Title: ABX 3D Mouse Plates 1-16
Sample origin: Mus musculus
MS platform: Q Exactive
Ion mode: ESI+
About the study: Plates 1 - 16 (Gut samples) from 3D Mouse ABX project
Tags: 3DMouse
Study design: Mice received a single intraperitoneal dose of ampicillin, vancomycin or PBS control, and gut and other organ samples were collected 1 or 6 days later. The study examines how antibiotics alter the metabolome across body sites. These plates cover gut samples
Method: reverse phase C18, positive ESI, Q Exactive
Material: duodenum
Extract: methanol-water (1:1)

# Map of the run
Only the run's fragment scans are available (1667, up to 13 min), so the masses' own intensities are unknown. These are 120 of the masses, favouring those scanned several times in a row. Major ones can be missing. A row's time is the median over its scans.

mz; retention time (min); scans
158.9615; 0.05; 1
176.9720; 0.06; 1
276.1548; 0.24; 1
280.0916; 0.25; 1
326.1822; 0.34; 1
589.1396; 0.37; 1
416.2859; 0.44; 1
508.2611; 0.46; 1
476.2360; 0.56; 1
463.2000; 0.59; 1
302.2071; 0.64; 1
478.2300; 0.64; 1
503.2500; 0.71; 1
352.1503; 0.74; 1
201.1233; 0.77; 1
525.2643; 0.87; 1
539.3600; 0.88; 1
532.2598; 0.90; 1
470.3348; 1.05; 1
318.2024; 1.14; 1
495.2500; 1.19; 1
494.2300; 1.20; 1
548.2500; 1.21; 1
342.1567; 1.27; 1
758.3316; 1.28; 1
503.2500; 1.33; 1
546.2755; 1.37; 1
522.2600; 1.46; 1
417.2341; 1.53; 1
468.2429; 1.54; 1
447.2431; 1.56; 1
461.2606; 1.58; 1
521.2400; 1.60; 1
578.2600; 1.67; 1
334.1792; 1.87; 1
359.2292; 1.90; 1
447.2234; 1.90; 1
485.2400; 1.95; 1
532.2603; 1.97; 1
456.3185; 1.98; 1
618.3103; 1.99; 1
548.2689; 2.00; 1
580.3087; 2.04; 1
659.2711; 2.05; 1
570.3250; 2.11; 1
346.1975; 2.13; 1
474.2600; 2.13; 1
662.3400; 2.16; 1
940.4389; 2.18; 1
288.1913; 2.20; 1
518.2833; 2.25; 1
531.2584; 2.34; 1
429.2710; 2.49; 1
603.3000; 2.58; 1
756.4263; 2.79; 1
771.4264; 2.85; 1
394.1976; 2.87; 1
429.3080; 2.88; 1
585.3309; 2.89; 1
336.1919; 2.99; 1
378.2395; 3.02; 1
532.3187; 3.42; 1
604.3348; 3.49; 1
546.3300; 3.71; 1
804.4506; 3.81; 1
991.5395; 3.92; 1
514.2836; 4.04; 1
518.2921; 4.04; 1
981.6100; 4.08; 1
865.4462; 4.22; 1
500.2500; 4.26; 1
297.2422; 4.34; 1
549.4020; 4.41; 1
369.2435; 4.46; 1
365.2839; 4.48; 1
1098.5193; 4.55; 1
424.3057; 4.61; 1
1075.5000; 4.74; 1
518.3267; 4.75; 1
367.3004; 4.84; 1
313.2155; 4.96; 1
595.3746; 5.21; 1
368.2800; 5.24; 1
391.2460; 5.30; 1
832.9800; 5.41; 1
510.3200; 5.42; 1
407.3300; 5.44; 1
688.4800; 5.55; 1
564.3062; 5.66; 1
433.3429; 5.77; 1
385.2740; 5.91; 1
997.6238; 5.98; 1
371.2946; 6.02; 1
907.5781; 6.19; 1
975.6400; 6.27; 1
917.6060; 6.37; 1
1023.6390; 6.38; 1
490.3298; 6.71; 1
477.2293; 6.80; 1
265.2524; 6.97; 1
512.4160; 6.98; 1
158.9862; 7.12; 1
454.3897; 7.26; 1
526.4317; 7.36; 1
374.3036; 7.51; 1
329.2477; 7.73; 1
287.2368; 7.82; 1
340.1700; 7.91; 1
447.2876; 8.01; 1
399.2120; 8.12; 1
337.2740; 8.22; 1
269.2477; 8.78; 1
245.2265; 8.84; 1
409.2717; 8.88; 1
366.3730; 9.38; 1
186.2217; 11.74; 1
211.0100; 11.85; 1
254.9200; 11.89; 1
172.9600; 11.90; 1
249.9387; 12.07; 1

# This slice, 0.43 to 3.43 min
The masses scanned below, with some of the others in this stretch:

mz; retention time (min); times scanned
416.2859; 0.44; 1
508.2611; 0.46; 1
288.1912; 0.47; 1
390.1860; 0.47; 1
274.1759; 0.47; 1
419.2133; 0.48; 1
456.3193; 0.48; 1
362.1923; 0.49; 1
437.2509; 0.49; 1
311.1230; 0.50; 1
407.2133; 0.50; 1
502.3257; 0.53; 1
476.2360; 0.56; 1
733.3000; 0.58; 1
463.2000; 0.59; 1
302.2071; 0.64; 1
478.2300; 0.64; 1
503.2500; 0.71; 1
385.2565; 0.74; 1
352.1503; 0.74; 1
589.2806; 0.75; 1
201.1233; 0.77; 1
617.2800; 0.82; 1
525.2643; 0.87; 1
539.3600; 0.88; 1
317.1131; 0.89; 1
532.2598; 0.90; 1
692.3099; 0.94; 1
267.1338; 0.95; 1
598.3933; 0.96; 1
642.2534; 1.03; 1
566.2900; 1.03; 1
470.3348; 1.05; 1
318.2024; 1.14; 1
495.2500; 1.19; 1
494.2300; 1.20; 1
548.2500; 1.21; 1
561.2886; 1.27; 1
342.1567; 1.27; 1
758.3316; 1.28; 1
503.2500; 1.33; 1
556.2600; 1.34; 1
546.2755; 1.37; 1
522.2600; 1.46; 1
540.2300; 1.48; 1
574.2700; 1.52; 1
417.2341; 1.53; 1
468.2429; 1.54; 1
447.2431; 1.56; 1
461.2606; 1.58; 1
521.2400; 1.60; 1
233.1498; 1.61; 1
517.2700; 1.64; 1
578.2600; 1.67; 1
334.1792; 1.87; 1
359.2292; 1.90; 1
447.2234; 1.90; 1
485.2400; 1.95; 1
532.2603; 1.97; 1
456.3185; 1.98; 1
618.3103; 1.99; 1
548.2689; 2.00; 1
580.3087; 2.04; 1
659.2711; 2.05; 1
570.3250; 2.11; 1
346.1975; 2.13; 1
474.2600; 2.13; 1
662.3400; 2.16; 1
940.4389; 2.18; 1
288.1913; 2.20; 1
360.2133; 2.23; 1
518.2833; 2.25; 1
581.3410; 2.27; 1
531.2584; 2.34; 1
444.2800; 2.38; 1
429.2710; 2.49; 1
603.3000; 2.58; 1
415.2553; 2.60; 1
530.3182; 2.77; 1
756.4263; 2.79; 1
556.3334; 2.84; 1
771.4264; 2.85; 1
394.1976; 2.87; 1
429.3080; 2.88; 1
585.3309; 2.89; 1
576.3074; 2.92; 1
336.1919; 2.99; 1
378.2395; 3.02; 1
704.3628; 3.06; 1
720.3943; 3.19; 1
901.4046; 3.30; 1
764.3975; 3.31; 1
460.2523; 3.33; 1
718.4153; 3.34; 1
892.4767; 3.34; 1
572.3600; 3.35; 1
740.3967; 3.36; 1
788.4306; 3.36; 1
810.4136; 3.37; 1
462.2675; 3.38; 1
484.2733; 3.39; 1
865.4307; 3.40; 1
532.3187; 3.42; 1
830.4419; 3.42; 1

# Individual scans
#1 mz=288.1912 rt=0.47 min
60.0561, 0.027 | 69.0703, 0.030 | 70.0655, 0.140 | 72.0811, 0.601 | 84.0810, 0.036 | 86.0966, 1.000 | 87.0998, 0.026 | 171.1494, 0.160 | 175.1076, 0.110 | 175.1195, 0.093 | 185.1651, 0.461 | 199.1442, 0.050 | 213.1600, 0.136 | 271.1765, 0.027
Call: Ion C13H26N3O4+, likely [M+H]+ of C13H25N3O4; structure open. Estimated probability 0.98. Class: Polypeptides.
Possible structures for C13H25N3O4 [M+H]+ (probability): Ile-Val-Gly, CCC(C)C(N)C(=O)NC(C(=O)NCC(=O)O)C(C)C: 43%; Val-Ile-Gly, CCC(C)C(NC(=O)C(N)C(C)C)C(=O)NCC(=O)O: 4%; none of these: 53%
Annotated peaks: 70.0655: C4H8N+; 72.0811: C4H10N+; 86.0966: C5H12N+; 171.1494: C9H19N2O+; 175.1076: C7H15N2O3+; 185.1651: C10H21N2O+; 199.1442: C10H19N2O2+ loss of C3H7NO2; 213.1600: C11H21N2O2+ loss of C2H5NO2

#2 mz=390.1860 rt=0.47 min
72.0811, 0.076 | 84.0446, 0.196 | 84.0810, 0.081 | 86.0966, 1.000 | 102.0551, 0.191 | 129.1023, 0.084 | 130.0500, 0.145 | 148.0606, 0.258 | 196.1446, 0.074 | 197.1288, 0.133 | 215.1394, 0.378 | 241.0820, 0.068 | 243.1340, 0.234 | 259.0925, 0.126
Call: Tentatively Leu-Glu-Glu, CC(C)CC(N)C(=O)NC(CCC(=O)O)C(=O)NC(CCC(=O)O)C(=O)O or a related isomer (C16H27N3O8, [M+H]+). Estimated probability 0.52. Class: Polypeptides.
Possible structures for C16H27N3O8 [M+H]+ (probability): Leu-Glu-Glu, CC(C)CC(N)C(=O)NC(CCC(=O)O)C(=O)NC(CCC(=O)O)C(=O)O: 40%; Ile-Glu-Glu, CCC(C)C(N)C(=O)NC(CCC(=O)O)C(=O)NC(CCC(=O)O)C(=O)O: 6%; none of these: 54%
Annotated peaks: 72.0811: C4H10N+; 84.0446: C4H6NO+; 84.0810: C5H10N+; 86.0966: C5H12N+; 102.0551: C4H8NO2+; 130.0500: C5H8NO3+; 148.0606: C5H10NO4+; 196.1446: C10H18N3O+; 197.1288: C10H17N2O2+; 215.1394: C10H19N2O3+; 241.0820: C10H13N2O5+; 243.1340: C11H19N2O4+; 259.0925: C10H15N2O6+

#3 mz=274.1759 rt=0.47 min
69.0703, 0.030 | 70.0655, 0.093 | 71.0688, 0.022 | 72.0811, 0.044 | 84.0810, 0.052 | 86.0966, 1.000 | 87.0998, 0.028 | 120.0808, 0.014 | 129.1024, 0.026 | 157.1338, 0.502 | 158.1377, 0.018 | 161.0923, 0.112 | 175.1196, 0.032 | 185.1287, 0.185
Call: Ion C12H24N3O4+, likely [M+H]+ of C12H23N3O4; structure open. Estimated probability 1.00. Class: Polypeptides.
Possible structures for C12H23N3O4 [M+H]+ (probability): Ile-Ala-Ala, CCC(C)C(N)C(=O)NC(C)C(=O)NC(C)C(=O)O: 15%; Leu-Ala-Ala, CC(C)CC(N)C(=O)NC(C)C(=O)NC(C)C(=O)O: 11%; none of these: 74%
Annotated peaks: 70.0655: C4H8N+; 72.0811: C4H10N+; 84.0810: C5H10N+; 86.0966: C5H12N+; 157.1338: C8H17N2O+; 161.0923: C6H13N2O3+; 185.1287: C9H17N2O2+ loss of C3H7NO2

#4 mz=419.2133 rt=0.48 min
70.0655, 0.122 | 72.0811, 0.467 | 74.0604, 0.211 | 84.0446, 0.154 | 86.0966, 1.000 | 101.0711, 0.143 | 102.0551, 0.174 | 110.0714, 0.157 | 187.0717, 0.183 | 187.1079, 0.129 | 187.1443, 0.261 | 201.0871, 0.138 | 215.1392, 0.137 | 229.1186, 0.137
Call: Ion C17H31N4O8+, likely [M+H]+ of C17H30N4O8; structure open. Estimated probability 0.97. Class: Polypeptides.
Annotated peaks: 70.0655: C4H8N+; 72.0811: C4H10N+; 74.0604: C3H8NO+; 84.0446: C4H6NO+; 86.0966: C5H12N+; 101.0711: C4H9N2O+; 102.0551: C4H8NO2+; 110.0714: C5H8N3+; 187.0717: C7H11N2O4+; 187.1079: C8H15N2O3+; 187.1443: C9H19N2O2+; 201.0871: C8H13N2O4+; 215.1392: C10H19N2O3+; 229.1186: C10H17N2O4+

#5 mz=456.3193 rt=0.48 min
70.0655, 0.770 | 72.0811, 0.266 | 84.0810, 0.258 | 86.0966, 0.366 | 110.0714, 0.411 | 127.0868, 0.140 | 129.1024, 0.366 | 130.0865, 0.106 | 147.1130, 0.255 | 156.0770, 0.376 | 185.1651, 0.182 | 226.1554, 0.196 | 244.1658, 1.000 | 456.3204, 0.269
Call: Ion C22H42N5O5+, likely [M+H]+ of C22H41N5O5; structure open. Estimated probability 0.97. Class: Polypeptides.
Possible structures for C22H41N5O5 [M+H]+ (probability): CC(C)CC(N)C(=O)NC(C(=O)N1CCCC1C(=O)NC(CCCCN)C(=O)O)C(C)C (in silico): 7%; CCC(C)C(N)C(=O)NC(C(=O)N1CCCC1C(=O)NC(CCCCN)C(=O)O)C(C)C (in silico): 4%; CCC(C)C(NC(=O)C(N)C(C)C)C(=O)N1CCCC1C(=O)NC(CCCCN)C(=O)O (in silico): 4%; none of these: 85%
Annotated peaks: 70.0655: C4H8N+; 72.0811: C4H10N+; 84.0810: C5H10N+; 86.0966: C5H12N+; 110.0714: C5H8N3+; 127.0868: C6H11N2O+; 130.0865: C6H12NO2+; 147.1130: C6H15N2O2+; 156.0770: C6H10N3O2+; 185.1651: C10H21N2O+; 226.1554: C11H20N3O2+; 244.1658: C11H22N3O3+; 456.3204: C22H42N5O5+ precursor

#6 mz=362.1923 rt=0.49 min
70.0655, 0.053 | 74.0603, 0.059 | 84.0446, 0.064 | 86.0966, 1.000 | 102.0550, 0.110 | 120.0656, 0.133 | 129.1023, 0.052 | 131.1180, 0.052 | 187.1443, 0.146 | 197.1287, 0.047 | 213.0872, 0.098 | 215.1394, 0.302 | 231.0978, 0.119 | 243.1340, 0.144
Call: Ion C15H28N3O7+, likely [M+H]+ of C15H27N3O7; structure open. Estimated probability 0.98. Class: Polypeptides.
Possible structures for C15H27N3O7 [M+H]+ (probability): Leu-Thr-Glu, CC(C)CC(N)C(=O)NC(C(=O)NC(CCC(=O)O)C(=O)O)C(C)O: 12%; Ile-Thr-Glu, CCC(C)C(N)C(=O)NC(C(=O)NC(CCC(=O)O)C(=O)O)C(C)O: 9%; none of these: 79%
Annotated peaks: 70.0655: C4H8N+; 74.0603: C3H8NO+; 84.0446: C4H6NO+; 86.0966: C5H12N+; 102.0550: C4H8NO2+; 120.0656: C4H10NO3+; 131.1180: C6H15N2O+; 187.1443: C9H19N2O2+; 197.1287: C10H17N2O2+; 213.0872: C9H13N2O4+; 215.1394: C10H19N2O3+; 231.0978: C9H15N2O5+; 243.1340: C11H19N2O4+

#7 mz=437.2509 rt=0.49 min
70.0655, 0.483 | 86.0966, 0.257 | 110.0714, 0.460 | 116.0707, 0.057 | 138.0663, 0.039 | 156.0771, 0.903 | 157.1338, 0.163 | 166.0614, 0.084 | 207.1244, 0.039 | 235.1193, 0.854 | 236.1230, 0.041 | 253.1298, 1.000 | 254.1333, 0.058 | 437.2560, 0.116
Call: Ion C20H33N6O5+, likely [M+H]+ of C20H32N6O5; structure open. Estimated probability 0.99. Class: Polypeptides.
Possible structures for C20H32N6O5 [M+H]+ (probability): CCC(C)C(NC(=O)C(C)N)C(=O)N1CCCC1C(=O)NC(Cc1cnc[nH]1)C(=O)O (in silico): 8%; CC(C)CC(NC(=O)C(C)N)C(=O)N1CCCC1C(=O)NC(Cc1cnc[nH]1)C(=O)O (in silico): 7%; none of these: 85%
Annotated peaks: 70.0655: C4H8N+; 86.0966: C5H12N+; 110.0714: C5H8N3+; 116.0707: C5H10NO2+; 156.0771: C6H10N3O2+; 157.1338: C8H17N2O+; 166.0614: C7H8N3O2+; 235.1193: C11H15N4O2+; 253.1298: C11H17N4O3+; 437.2560: C20H33N6O5+ precursor

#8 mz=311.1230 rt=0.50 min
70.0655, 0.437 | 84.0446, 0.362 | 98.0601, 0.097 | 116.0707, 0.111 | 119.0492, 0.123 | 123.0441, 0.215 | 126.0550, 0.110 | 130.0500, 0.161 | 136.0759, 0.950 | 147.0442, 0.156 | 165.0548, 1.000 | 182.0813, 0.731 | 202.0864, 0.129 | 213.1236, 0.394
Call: C14H18N2O6, [M+H]+: Glutamyltyrosine or an isomer (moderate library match). NC(CCC(=O)NC(Cc1ccc(O)cc1)C(=O)O)C(=O)O Could also be alpha-Glutamyl-Tyrosine (NC(CCC(=O)O)C(=O)NC(Cc1ccc(O)cc1)C(=O)O). Compound class: Organic acids and derivatives / Carboxylic acids and derivatives.
Annotated peaks: 84.0446: C4H6NO+; 119.0492: C8H7O+; 123.0441: C7H7O2+; 130.0500: C5H8NO3+; 136.0759: C8H10NO+; 147.0442: C9H7O2+; 165.0548: C9H9O3+; 182.0813: C9H12NO3+; 202.0864: C12H12NO2+

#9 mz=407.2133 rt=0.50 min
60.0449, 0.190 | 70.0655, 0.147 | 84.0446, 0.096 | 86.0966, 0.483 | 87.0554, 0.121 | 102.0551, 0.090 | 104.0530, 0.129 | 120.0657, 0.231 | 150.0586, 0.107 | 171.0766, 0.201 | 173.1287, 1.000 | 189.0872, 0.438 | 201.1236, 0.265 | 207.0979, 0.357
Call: Comes out with scan 2, and together they fit one molecule, C16H27N3O8, as [M+H]+ there and [M+NH4]+ here. So this ion is probably C16H31N4O8+.
Possible structures for C16H30N4O8 [M+H]+ (probability): CC(C)CC(NC(=O)C(N)CO)C(=O)NC(CO)C(=O)NC(C(=O)O)C(C)O (in silico): 12%; none of these: 88%
Annotated peaks: 60.0449: C2H6NO+; 70.0655: C4H8N+; 84.0446: C4H6NO+; 86.0966: C5H12N+; 87.0554: C3H7N2O+; 102.0551: C4H8NO2+; 120.0657: C4H10NO3+; 171.0766: C7H11N2O3+; 173.1287: C8H17N2O2+; 189.0872: C7H13N2O4+; 201.1236: C9H17N2O3+; 207.0979: C7H15N2O5+

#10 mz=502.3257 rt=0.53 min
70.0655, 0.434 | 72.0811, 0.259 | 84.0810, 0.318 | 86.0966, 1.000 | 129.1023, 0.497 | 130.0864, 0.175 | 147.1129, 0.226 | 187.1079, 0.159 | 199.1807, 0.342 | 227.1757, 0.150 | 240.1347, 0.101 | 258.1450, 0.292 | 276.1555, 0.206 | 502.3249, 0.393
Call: Ion C23H44N5O7+, likely [M+H]+ of C23H43N5O7; structure open. Estimated probability 0.91. Class: Polypeptides.
Annotated peaks: 70.0655: C4H8N+; 72.0811: C4H10N+; 84.0810: C5H10N+; 86.0966: C5H12N+; 130.0864: C6H12NO2+; 147.1129: C6H15N2O2+; 187.1079: C8H15N2O3+; 199.1807: C11H23N2O+; 227.1757: C12H23N2O2+; 240.1347: C11H18N3O3+; 258.1450: C11H20N3O4+; 276.1555: C11H22N3O5+; 502.3249: C23H44N5O7+ precursor

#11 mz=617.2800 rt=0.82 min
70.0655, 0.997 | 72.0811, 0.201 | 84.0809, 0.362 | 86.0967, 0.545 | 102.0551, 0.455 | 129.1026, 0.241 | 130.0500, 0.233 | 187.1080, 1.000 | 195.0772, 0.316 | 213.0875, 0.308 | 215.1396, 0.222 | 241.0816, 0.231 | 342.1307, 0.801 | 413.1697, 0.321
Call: Ion C25H41N6O12+, likely [M+H]+ of C25H40N6O12; structure open. Estimated probability 0.94. Class: Polypeptides.
Possible structures for C25H40N6O12 [M+H]+ (probability): CC(=O)NC(CO)C(=O)NC(CCC(=O)O)C(=O)NC(C(=O)NC(C)C(=O)N1CCCC1C(=O)NC(C)C(=O)O)C(C)O (in silico): 12%; none of these: 88%
Annotated peaks: 70.0655: C4H8N+; 72.0811: C4H10N+; 84.0809: C5H10N+; 86.0967: C5H12N+; 102.0551: C4H8NO2+; 130.0500: C5H8NO3+; 187.1080: C8H15N2O3+; 195.0772: C9H11N2O3+; 213.0875: C9H13N2O4+; 215.1396: C10H19N2O3+; 241.0816: C10H13N2O5+; 342.1307: C14H20N3O7+; 413.1697: C22H25N2O6+

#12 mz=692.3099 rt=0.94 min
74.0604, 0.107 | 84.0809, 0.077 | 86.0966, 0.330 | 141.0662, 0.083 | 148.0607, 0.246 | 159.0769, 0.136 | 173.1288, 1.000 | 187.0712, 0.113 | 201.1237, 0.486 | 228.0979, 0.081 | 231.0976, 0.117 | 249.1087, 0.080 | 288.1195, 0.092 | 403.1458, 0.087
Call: Ion C27H46N7O14+, likely [M+H]+ of C27H45N7O14; structure open. Estimated probability 0.94. Class: Polypeptides.
Annotated peaks: 74.0604: C3H8NO+; 84.0809: C5H10N+; 86.0966: C5H12N+; 141.0662: C6H9N2O2+; 148.0607: C5H10NO4+; 159.0769: C6H11N2O3+; 173.1288: C8H17N2O2+; 187.0712: C7H11N2O4+; 201.1237: C9H17N2O3+; 228.0979: C9H14N3O4+; 231.0976: C9H15N2O5+

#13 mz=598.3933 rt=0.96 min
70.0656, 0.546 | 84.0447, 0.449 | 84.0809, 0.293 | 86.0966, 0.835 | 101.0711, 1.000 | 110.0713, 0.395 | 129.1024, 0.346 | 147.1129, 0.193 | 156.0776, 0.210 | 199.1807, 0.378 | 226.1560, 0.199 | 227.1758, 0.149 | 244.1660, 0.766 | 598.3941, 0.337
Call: Ion C28H52N7O7+, likely [M+H]+ of C28H51N7O7; structure open. Estimated probability 0.97.
Annotated peaks: 70.0656: C4H8N+; 84.0447: C4H6NO+; 84.0809: C5H10N+; 86.0966: C5H12N+; 101.0711: C4H9N2O+; 110.0713: C5H8N3+; 147.1129: C6H15N2O2+; 156.0776: C6H10N3O2+; 199.1807: C11H23N2O+; 226.1560: C11H20N3O2+; 227.1758: C12H23N2O2+; 244.1660: C11H22N3O3+; 598.3941: C28H52N7O7+ precursor

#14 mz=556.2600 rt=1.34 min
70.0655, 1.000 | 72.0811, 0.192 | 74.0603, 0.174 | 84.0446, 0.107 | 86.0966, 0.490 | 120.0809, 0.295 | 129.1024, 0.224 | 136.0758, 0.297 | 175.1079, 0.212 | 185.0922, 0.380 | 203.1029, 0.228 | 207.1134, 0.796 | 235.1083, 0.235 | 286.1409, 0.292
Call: Ion C24H38N5O10+, likely [M+H]+ of C24H37N5O10; structure open. Estimated probability 0.96.
Possible structures for C24H37N5O10 [M+H]+ (probability): CC(O)C(NC(=O)C(NC(=O)C(NC(=O)C(Cc1ccccc1)NC(=O)C(N)CO)C(C)O)C(C)O)C(=O)O: 50%; CC(NC(=O)C(N)Cc1ccc(O)cc1)C(=O)NC(C(=O)NC(C(=O)NC(C(=O)O)C(C)O)C(C)O)C(C)O (in silico): 4%; none of these: 46%
Annotated peaks: 70.0655: C4H8N+; 72.0811: C4H10N+; 74.0603: C3H8NO+; 84.0446: C4H6NO+; 86.0966: C5H12N+; 120.0809: C8H10N+; 136.0758: C8H10NO+; 175.1079: C7H15N2O3+; 185.0922: C8H13N2O3+; 203.1029: C8H15N2O4+; 207.1134: C11H15N2O2+; 235.1083: C12H15N2O3+; 286.1409: C12H20N3O5+

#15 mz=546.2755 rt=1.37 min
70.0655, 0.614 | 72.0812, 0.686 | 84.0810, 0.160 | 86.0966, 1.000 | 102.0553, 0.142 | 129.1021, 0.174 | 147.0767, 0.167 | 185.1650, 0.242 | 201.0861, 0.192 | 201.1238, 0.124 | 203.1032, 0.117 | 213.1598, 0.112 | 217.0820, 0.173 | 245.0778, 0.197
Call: Best ion formula, uncertain: C23H40N5O10+. This spectrum alone may not be enough to confirm it. Estimated probability 0.69.
Annotated peaks: 70.0655: C4H8N+; 72.0812: C4H10N+; 84.0810: C5H10N+; 86.0966: C5H12N+; 102.0553: C4H8NO2+; 147.0767: C5H11N2O3+; 185.1650: C10H21N2O+; 201.0861: C6H11N5O3+•; 201.1238: C9H17N2O3+; 203.1032: C8H15N2O4+; 213.1598: C11H21N2O2+; 217.0820: C8H13N2O5+; 245.0778: C9H13N2O6+

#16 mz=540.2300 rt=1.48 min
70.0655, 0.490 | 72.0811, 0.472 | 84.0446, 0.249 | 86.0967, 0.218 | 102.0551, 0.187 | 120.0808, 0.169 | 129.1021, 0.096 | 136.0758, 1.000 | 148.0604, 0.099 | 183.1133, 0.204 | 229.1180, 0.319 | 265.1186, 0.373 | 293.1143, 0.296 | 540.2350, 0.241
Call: Best ion formula, uncertain: C21H35N5NaO10+. This ion alone may not settle the call. Estimated probability 0.63.
Annotated peaks: 70.0655: C4H8N+; 72.0811: C4H10N+; 84.0446: C4H6NO+; 86.0967: C5H12N+; 102.0551: C4H8NO2+; 120.0808: C8H10N+; 136.0758: C8H10NO+; 183.1133: C9H15N2O2+; 229.1180: C10H17N2O4+; 265.1186: C13H17N2O4+

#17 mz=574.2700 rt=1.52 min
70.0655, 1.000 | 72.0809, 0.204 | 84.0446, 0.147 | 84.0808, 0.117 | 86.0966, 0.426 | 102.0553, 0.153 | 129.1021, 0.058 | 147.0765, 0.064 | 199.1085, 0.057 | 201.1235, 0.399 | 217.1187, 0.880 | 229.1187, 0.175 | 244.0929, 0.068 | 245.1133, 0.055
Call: Ion formula C24H40N5O11+; adduct and structure open. Estimated probability 0.91. Class: Polypeptides.
Annotated peaks: 70.0655: C4H8N+; 72.0809: C4H10N+; 84.0446: C4H6NO+; 84.0808: C5H10N+; 86.0966: C5H12N+; 102.0553: C4H8NO2+; 147.0765: C5H11N2O3+; 199.1085: C9H15N2O3+; 201.1235: C9H17N2O3+; 217.1187: C9H17N2O4+; 229.1187: C10H17N2O4+; 244.0929: C9H14N3O5+; 245.1133: C10H17N2O5+

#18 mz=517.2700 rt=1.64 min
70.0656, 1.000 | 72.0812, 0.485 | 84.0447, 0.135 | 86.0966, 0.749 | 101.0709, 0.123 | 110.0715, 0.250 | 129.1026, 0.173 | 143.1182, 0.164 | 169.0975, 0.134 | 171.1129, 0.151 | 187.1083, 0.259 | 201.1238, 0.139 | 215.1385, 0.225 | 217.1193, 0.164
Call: Formula candidates: C31H37N2O5+ 0.49. Fragments with one fitting formula: 171.1129 C8H15N2O2+, 169.0975 C8H13N2O2+, 143.1182 C7H15N2O+, 110.0715 C5H8N3+, 101.0709 C4H9N2O+, 86.0966 C5H12N+, 84.0447 C4H6NO+, 72.0812 C4H10N+, 70.0656 C4H8N+. Possible markers: 110.0715 (histidine immonium), 86.0966 (leucine or isoleucine immonium), 70.0656 (proline immonium).

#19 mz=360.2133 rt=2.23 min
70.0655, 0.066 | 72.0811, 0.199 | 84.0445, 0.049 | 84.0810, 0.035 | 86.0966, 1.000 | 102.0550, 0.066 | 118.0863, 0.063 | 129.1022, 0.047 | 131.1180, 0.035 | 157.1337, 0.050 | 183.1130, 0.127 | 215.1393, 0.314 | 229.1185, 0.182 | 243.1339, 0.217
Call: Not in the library, but it fragments like Leu-Glu (CC(C)CC(N)C(=O)NC(CCC(=O)O)C(=O)O) offset by +99.0684 = +C5H9NO. (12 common, 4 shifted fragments) So [M+H]+ of C16H29N3O6. The formula is firmer than the structure.
Annotated peaks: 70.0655: C4H8N+; 72.0811: C4H10N+; 84.0445: C4H6NO+; 84.0810: C5H10N+; 86.0966: C5H12N+; 102.0550: C4H8NO2+; 118.0863: C5H12NO2+; 183.1130: C9H15N2O2+; 215.1393: C10H19N2O3+; 229.1185: C10H17N2O4+; 243.1339: C11H19N2O4+

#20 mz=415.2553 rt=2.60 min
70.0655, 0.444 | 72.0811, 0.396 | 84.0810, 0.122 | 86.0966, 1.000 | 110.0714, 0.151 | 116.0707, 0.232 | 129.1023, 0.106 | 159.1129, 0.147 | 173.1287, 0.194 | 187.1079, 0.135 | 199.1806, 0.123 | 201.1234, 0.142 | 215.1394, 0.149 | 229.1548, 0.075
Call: Ion C19H35N4O6+, likely [M+H]+ of C19H34N4O6; structure open. Estimated probability 0.98.
Annotated peaks: 70.0655: C4H8N+; 72.0811: C4H10N+; 84.0810: C5H10N+; 86.0966: C5H12N+; 110.0714: C5H8N3+; 116.0707: C5H10NO2+; 159.1129: C7H15N2O2+; 173.1287: C8H17N2O2+; 187.1079: C8H15N2O3+; 199.1806: C11H23N2O+; 201.1234: C9H17N2O3+; 215.1394: C10H19N2O3+; 229.1548: C11H21N2O3+

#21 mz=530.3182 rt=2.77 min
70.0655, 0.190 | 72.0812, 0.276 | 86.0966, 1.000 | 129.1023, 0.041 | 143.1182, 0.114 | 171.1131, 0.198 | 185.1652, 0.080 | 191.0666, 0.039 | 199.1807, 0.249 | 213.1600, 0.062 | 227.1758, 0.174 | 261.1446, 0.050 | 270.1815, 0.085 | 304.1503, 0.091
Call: Ion C24H44N5O8+, likely [M+H]+ of C24H43N5O8; structure open. Estimated probability 0.97.
Annotated peaks: 70.0655: C4H8N+; 72.0812: C4H10N+; 86.0966: C5H12N+; 143.1182: C7H15N2O+; 171.1131: C8H15N2O2+; 185.1652: C10H21N2O+; 199.1807: C11H23N2O+; 213.1600: C11H21N2O2+; 227.1758: C12H23N2O2+; 261.1446: C11H21N2O5+; 270.1815: C13H24N3O3+; 304.1503: C12H22N3O6+

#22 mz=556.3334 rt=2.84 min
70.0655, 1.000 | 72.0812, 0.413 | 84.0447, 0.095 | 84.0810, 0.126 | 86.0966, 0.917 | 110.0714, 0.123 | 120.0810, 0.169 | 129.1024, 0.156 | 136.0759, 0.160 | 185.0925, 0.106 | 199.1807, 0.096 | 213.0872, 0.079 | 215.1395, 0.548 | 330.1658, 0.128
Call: Best ion formula, uncertain: C26H46N5O8+. Estimated probability 0.74.
Annotated peaks: 70.0655: C4H8N+; 72.0812: C4H10N+; 84.0447: C4H6NO+; 84.0810: C5H10N+; 86.0966: C5H12N+; 110.0714: C5H8N3+; 120.0810: C8H10N+; 136.0759: C8H10NO+; 185.0925: C8H13N2O3+; 199.1807: C11H23N2O+; 213.0872: C9H13N2O4+; 215.1395: C10H19N2O3+; 330.1658: C14H24N3O6+

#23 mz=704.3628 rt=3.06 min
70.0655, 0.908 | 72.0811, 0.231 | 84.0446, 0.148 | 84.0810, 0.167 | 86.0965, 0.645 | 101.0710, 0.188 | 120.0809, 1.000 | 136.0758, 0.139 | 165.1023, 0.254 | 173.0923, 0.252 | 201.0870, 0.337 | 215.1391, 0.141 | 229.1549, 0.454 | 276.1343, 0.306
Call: Ion C33H50N7O10+, likely [M+H]+ of C33H49N7O10; structure open. Estimated probability 0.97. Class: Polypeptides.
Annotated peaks: 70.0655: C4H8N+; 72.0811: C4H10N+; 84.0446: C4H6NO+; 84.0810: C5H10N+; 86.0965: C5H12N+; 101.0710: C4H9N2O+; 120.0809: C8H10N+; 136.0758: C8H10NO+; 165.1023: C9H13N2O+; 173.0923: C7H13N2O3+; 201.0870: C8H13N2O4+; 215.1391: C10H19N2O3+; 229.1549: C11H21N2O3+; 276.1343: C14H18N3O3+

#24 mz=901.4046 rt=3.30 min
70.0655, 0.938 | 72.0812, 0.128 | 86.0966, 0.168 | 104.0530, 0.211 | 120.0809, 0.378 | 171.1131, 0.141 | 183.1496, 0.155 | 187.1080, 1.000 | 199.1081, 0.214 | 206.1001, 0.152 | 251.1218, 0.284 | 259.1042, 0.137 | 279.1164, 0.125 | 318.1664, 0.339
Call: Fragments with one fitting formula: 171.1131 C8H15N2O2+, 120.0809 C8H10N+, 86.0966 C5H12N+, 72.0812 C4H10N+, 70.0655 C4H8N+. Possible markers: 120.0809 (phenylalanine immonium), 86.0966 (leucine or isoleucine immonium), 70.0655 (proline immonium).

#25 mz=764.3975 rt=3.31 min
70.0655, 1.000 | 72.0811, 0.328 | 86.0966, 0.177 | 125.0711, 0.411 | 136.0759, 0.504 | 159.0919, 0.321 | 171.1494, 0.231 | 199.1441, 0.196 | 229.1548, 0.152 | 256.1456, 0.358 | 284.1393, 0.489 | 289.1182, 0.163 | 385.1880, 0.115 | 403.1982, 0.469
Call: [M+H]+ of C39H53N7O9; probably CC(C)C(N)C(=O)NC(C(=O)NC(Cc1ccc(O)cc1)C(=O)N1CCCC1C(=O)NC(Cc1c[nH]c2ccccc12)C(=O)NC(C(=O)O)C(C)O)C(C)C or a near isomer. Estimated probability 0.77. Class: Polypeptides.
Annotated peaks: 70.0655: C4H8N+; 72.0811: C4H10N+; 86.0966: C5H12N+; 125.0711: C6H9N2O+; 136.0759: C8H10NO+; 159.0919: C10H11N2+; 171.1494: C9H19N2O+; 199.1441: C10H19N2O2+; 229.1548: C11H21N2O3+; 256.1456: C15H18N3O+; 284.1393: C16H18N3O2+; 289.1182: C15H17N2O4+; 385.1880: C20H25N4O4+

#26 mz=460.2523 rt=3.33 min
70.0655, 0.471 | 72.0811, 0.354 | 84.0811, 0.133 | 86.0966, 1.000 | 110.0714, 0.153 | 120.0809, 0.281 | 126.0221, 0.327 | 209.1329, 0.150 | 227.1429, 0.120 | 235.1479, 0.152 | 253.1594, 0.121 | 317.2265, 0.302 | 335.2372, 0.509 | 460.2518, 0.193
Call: Best ion formula, uncertain: C26H38NO4S+. This ion alone may not settle the call. Estimated probability 0.71.
Annotated peaks: 70.0655: C4H8N+; 72.0811: C4H10N+; 84.0811: C5H10N+; 86.0966: C5H12N+; 120.0809: C8H10N+; 126.0221: C2H8NO3S+; 209.1329: C16H17+; 227.1429: C16H19O+; 235.1479: C18H19+; 253.1594: C18H21O+; 317.2265: C24H29+; 335.2372: C24H31O+; 460.2518: C26H38NO4S+ precursor

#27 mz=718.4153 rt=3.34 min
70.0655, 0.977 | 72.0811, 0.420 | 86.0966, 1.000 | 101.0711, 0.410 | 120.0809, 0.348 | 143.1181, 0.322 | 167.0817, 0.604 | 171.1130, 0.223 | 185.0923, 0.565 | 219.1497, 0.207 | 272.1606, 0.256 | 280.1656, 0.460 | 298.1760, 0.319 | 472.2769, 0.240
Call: Ion C35H56N7O9+, likely [M+H]+ of C35H55N7O9; structure open. Estimated probability 0.73.
Annotated peaks: 70.0655: C4H8N+; 72.0811: C4H10N+; 86.0966: C5H12N+; 101.0711: C4H9N2O+; 120.0809: C8H10N+; 143.1181: C7H15N2O+; 167.0817: C8H11N2O2+; 171.1130: C8H15N2O2+; 185.0923: C8H13N2O3+; 219.1497: C13H19N2O+; 272.1606: C12H22N3O4+; 280.1656: C14H22N3O3+; 298.1760: C14H24N3O4+; 472.2769: C21H38N5O7+

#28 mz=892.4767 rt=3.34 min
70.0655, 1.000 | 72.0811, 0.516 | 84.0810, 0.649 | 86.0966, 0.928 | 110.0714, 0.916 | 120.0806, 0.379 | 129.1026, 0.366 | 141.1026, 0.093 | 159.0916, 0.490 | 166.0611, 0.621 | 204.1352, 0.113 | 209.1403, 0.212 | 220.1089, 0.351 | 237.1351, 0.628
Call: Fragments with one fitting formula: 159.0916 C10H11N2+, 141.1026 C7H13N2O+, 120.0806 C8H10N+, 110.0714 C5H8N3+, 86.0966 C5H12N+, 84.0810 C5H10N+, 72.0811 C4H10N+, 70.0655 C4H8N+. Possible markers: 159.0916 (tryptophan immonium), 120.0806 (phenylalanine immonium), 110.0714 (histidine immonium).

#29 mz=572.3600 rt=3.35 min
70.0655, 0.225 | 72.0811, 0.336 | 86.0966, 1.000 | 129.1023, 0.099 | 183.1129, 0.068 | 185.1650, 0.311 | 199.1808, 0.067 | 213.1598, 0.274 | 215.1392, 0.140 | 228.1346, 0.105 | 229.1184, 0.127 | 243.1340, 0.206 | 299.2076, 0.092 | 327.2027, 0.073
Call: Fragments with one fitting formula: 86.0966 C5H12N+, 72.0811 C4H10N+, 70.0655 C4H8N+. Possible markers: 86.0966 (leucine or isoleucine immonium), 70.0655 (proline immonium).

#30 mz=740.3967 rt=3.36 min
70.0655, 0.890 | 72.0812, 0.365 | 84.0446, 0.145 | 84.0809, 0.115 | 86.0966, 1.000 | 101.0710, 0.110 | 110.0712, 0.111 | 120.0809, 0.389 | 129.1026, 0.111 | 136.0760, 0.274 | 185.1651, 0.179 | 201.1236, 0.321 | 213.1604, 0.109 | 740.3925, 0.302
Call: Elutes with scan 27, and together they fit one molecule, C35H55N7O9, as [M+H]+ there and [M+Na]+ here. So this ion is probably C35H55N7NaO9+.
Annotated peaks: 70.0655: C4H8N+; 72.0812: C4H10N+; 84.0446: C4H6NO+; 84.0809: C5H10N+; 86.0966: C5H12N+; 101.0710: C4H9N2O+; 110.0712: C5H8N3+; 120.0809: C8H10N+; 136.0760: C8H10NO+; 185.1651: C10H21N2O+; 201.1236: C9H17N2O3+; 213.1604: C11H21N2O2+; 740.3925: C35H55N7NaO9+ precursor

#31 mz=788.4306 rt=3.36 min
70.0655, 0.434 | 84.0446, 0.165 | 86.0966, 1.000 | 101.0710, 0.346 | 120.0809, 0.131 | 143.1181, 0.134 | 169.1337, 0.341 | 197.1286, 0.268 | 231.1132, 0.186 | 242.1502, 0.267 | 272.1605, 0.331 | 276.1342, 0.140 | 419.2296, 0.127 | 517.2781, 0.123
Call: Ion C37H58N9O10+, likely [M+H]+ of C37H57N9O10; structure open. Estimated probability 0.80. Class: Polypeptides.
Annotated peaks: 70.0655: C4H8N+; 84.0446: C4H6NO+; 86.0966: C5H12N+; 101.0710: C4H9N2O+; 120.0809: C8H10N+; 143.1181: C7H15N2O+; 169.1337: C9H17N2O+; 197.1286: C10H17N2O2+; 231.1132: C13H15N2O2+; 242.1502: C11H20N3O3+; 272.1605: C12H22N3O4+; 276.1342: C14H18N3O3+

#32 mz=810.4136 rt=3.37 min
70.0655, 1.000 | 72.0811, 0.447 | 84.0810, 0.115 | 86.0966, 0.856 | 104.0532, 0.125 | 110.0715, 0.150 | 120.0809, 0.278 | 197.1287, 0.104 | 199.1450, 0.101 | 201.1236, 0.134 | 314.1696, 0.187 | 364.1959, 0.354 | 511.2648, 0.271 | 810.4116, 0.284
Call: Comes out with scan 31, and the two masses fit one molecule, C37H57N9O10, as [M+H]+ there and [M+Na]+ here. That would make the ion C37H57N9NaO10+.
Annotated peaks: 70.0655: C4H8N+; 72.0811: C4H10N+; 84.0810: C5H10N+; 86.0966: C5H12N+; 110.0715: C5H8N3+; 120.0809: C8H10N+; 197.1287: C10H17N2O2+; 199.1450: C10H19N2O2+; 201.1236: C9H17N2O3+; 810.4116: C37H57N9NaO10+ precursor

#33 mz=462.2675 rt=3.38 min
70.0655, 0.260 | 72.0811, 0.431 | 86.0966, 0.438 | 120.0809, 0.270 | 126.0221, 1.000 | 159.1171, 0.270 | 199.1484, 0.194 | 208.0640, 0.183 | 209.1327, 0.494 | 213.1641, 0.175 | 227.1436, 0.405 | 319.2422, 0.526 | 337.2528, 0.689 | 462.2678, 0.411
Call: Best ion formula, uncertain: C26H40NO4S+. Estimated probability 0.64.
Annotated peaks: 70.0655: C4H8N+; 72.0811: C4H10N+; 86.0966: C5H12N+; 120.0809: C8H10N+; 126.0221: C2H8NO3S+; 159.1171: C12H15+; 199.1484: C15H19+; 208.0640: C7H14NO4S+; 209.1327: C16H17+; 213.1641: C16H21+; 227.1436: C16H19O+; 319.2422: C24H31+; 337.2528: C24H33O+; 462.2678: C26H40NO4S+ precursor

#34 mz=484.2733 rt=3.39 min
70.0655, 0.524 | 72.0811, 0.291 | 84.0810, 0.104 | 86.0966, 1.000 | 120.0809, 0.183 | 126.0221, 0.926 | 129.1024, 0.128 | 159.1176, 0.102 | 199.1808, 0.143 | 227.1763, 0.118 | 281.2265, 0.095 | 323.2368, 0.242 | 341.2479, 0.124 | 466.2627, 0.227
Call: Best ion formula, uncertain: C25H42NO6S+. Estimated probability 0.57.
Possible structures (probability): CC(CC(=O)NCCS(=O)(=O)O)C1CCC2C3C(O)CC4CC(=O)CCC4(C)C3CCC12C as [M+H]+ (in silico): 7%; CC(CC(=O)NCCS(=O)(=O)O)C1CCC2C3C(O)C(O)C4CC(O)CCC4(C)C3CCC12C as [M+H-H2O]+ (in silico): 4%; none of these: 89%
Annotated peaks: 70.0655: C4H8N+; 72.0811: C4H10N+; 84.0810: C5H10N+; 86.0966: C5H12N+; 120.0809: C8H10N+; 126.0221: C2H8NO3S+; 159.1176: C12H15+; 281.2265: C21H29+; 323.2368: C23H31O+; 341.2479: C23H33O2+; 466.2627: C25H40NO5S+ loss of H2O

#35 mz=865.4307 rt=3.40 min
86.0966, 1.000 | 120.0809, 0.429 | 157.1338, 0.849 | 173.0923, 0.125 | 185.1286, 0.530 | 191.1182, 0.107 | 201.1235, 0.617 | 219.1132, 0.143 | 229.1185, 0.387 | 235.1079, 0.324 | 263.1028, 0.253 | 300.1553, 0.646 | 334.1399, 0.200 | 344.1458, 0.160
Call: Best ion formula, uncertain: C39H61N8O14+. Estimated probability 0.65.
Annotated peaks: 86.0966: C5H12N+; 120.0809: C8H10N+; 157.1338: C8H17N2O+; 173.0923: C7H13N2O3+; 185.1286: C9H17N2O2+; 191.1182: C11H15N2O+; 201.1235: C9H17N2O3+; 219.1132: C12H15N2O2+; 229.1185: C10H17N2O4+; 235.1079: C12H15N2O3+; 263.1028: C13H15N2O4+; 300.1553: C13H22N3O5+; 334.1399: C16H20N3O5+

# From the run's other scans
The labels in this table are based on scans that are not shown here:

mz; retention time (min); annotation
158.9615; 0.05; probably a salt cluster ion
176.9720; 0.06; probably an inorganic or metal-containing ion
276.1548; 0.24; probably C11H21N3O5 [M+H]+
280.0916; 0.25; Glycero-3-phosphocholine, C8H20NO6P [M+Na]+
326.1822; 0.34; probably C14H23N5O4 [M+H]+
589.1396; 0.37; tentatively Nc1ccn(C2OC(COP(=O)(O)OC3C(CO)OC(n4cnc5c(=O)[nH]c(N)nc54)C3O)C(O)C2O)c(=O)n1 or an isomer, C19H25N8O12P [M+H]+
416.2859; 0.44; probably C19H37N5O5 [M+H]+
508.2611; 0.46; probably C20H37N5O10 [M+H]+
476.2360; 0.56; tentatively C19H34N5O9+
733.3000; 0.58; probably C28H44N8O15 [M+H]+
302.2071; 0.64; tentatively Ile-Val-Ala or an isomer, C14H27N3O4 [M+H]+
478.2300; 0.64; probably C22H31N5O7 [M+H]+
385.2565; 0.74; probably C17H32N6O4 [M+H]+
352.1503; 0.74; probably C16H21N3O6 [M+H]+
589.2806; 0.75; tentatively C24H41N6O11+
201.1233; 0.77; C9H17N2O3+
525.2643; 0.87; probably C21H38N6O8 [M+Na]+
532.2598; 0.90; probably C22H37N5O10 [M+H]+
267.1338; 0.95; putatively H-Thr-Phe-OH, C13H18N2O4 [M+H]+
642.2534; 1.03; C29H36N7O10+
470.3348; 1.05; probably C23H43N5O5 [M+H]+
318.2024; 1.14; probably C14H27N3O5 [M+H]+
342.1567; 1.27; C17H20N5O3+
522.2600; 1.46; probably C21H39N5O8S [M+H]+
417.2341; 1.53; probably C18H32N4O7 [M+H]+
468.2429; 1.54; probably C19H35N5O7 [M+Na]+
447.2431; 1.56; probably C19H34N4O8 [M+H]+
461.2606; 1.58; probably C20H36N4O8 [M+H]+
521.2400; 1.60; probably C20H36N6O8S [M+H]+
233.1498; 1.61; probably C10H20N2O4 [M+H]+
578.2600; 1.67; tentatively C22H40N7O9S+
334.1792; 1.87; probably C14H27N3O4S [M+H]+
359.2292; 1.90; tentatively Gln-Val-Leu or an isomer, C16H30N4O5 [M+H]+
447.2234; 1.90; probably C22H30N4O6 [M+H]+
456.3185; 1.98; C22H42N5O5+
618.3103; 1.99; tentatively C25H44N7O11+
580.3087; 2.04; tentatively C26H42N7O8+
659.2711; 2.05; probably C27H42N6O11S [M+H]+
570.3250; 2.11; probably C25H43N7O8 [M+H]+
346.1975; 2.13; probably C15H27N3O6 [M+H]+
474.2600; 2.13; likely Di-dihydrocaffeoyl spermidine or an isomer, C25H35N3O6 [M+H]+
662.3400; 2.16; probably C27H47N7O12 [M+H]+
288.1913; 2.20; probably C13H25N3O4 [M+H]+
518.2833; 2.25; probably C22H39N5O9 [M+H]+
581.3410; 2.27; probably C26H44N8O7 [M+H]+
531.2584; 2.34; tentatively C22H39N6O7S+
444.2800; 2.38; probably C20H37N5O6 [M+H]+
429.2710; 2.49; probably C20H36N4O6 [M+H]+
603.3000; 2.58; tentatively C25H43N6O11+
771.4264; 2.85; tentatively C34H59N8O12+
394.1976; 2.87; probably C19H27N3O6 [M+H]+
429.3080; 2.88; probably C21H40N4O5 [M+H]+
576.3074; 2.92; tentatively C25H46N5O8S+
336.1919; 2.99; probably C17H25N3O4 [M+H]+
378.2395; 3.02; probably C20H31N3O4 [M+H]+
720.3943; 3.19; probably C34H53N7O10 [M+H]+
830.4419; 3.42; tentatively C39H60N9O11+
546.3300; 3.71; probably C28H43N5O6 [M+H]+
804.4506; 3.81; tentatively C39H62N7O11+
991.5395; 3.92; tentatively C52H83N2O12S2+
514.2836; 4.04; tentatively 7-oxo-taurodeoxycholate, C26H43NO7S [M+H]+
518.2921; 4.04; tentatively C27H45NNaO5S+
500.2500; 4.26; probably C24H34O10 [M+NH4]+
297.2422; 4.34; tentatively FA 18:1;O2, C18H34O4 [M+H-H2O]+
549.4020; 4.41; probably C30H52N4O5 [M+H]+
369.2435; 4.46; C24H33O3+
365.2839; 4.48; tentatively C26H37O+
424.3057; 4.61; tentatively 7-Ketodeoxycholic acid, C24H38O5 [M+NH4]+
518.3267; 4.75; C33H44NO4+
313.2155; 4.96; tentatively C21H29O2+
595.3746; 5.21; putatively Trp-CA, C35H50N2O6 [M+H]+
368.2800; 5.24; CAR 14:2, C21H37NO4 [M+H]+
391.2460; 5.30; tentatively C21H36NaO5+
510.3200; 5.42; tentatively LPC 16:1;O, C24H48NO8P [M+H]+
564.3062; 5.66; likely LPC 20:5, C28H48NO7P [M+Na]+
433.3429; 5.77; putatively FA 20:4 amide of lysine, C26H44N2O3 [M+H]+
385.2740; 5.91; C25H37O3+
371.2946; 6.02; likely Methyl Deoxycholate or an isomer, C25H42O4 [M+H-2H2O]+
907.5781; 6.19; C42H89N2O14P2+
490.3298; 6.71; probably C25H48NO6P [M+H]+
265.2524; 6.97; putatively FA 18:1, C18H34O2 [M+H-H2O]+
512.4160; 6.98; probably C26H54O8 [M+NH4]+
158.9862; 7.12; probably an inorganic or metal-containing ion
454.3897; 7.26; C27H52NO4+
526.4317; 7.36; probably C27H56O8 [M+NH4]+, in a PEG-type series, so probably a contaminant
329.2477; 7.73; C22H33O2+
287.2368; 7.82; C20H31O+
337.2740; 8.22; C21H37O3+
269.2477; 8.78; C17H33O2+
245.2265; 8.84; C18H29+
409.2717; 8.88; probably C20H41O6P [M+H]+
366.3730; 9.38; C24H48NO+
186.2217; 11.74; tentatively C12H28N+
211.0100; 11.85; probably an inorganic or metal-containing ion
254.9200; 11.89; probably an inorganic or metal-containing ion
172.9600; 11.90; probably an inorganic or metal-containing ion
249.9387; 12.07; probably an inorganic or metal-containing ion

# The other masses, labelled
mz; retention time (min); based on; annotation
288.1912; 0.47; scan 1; probably C13H25N3O4 [M+H]+
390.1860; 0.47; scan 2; tentatively Leu-Glu-Glu or an isomer, C16H27N3O8 [M+H]+
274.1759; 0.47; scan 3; probably C12H23N3O4 [M+H]+
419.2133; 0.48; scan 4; probably C17H30N4O8 [M+H]+
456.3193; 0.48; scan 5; probably C22H41N5O5 [M+H]+
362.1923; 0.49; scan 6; probably C15H27N3O7 [M+H]+
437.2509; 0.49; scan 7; probably C20H32N6O5 [M+H]+
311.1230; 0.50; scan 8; tentatively Glutamyltyrosine or an isomer, C14H18N2O6 [M+H]+
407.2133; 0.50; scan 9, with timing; probably [M+NH4]+ of the molecule that gives 390.1860 (tentatively Leu-Glu-Glu or an isomer)
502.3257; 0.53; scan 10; probably C23H43N5O7 [M+H]+
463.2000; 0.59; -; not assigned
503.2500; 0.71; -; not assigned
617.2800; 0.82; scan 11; probably C25H40N6O12 [M+H]+
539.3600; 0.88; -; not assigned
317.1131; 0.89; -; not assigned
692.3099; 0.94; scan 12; probably C27H45N7O14 [M+H]+
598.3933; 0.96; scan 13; probably C28H51N7O7 [M+H]+
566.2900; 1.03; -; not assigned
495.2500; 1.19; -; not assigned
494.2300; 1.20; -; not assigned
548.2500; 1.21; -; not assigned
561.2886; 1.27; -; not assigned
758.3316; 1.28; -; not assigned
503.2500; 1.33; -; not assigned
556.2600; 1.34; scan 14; probably C24H37N5O10 [M+H]+
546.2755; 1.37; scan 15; tentatively C23H40N5O10+
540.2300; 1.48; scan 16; tentatively C21H35N5NaO10+
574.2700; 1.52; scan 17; C24H40N5O11+
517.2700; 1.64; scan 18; not assigned
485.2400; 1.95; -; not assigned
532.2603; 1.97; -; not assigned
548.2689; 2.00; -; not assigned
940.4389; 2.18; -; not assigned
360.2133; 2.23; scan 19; probably C16H29N3O6 [M+H]+
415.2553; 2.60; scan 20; probably C19H34N4O6 [M+H]+
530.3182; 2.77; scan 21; probably C24H43N5O8 [M+H]+
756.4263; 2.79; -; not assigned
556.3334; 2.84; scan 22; tentatively C26H46N5O8+
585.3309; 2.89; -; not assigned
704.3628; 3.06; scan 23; probably C33H49N7O10 [M+H]+
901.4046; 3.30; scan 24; not assigned
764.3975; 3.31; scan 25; likely CC(C)C(N)C(=O)NC(C(=O)NC(Cc1ccc(O)cc1)C(=O)N1CCCC1C(=O)NC(Cc1c[nH]c2ccccc12)C(=O)NC(C(=O)O)C(C)O)C(C)C or an isomer, C39H53N7O9 [M+H]+
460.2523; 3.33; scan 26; tentatively C26H38NO4S+
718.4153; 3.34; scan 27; probably C35H55N7O9 [M+H]+
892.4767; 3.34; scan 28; not assigned
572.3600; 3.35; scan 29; not assigned
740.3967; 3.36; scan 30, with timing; probably [M+Na]+ of the molecule that gives 718.4153 (C35H55N7O9)
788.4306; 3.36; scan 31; probably C37H57N9O10 [M+H]+
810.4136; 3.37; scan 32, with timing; probably [M+Na]+ of the molecule that gives 788.4306 (C37H57N9O10)
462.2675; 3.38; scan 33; tentatively C26H40NO4S+
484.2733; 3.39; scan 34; tentatively C25H42NO6S+
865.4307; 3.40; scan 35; tentatively C39H61N8O14+
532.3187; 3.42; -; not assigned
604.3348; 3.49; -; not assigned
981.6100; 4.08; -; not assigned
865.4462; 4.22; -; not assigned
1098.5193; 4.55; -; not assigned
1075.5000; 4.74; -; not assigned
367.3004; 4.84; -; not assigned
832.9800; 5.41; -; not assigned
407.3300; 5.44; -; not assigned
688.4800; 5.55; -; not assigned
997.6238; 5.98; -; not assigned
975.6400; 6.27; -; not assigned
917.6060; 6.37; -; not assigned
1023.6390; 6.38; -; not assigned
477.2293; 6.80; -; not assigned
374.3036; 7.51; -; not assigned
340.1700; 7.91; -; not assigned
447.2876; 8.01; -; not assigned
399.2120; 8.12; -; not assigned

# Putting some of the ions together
- At 0.47 min, 2 masses probably come from one molecule, tentatively Leu-Glu-Glu or an isomer (C16H27N3O8): 390.1860 [M+H]+ and 407.2133 [M+NH4]+.
- At 3.34 min, 2 masses probably come from one molecule, C35H55N7O9: 718.4153 [M+H]+ and 740.3967 [M+Na]+.
- At 3.36 min, 2 masses probably come from one molecule, C37H57N9O10: 788.4306 [M+H]+ and 810.4136 [M+Na]+.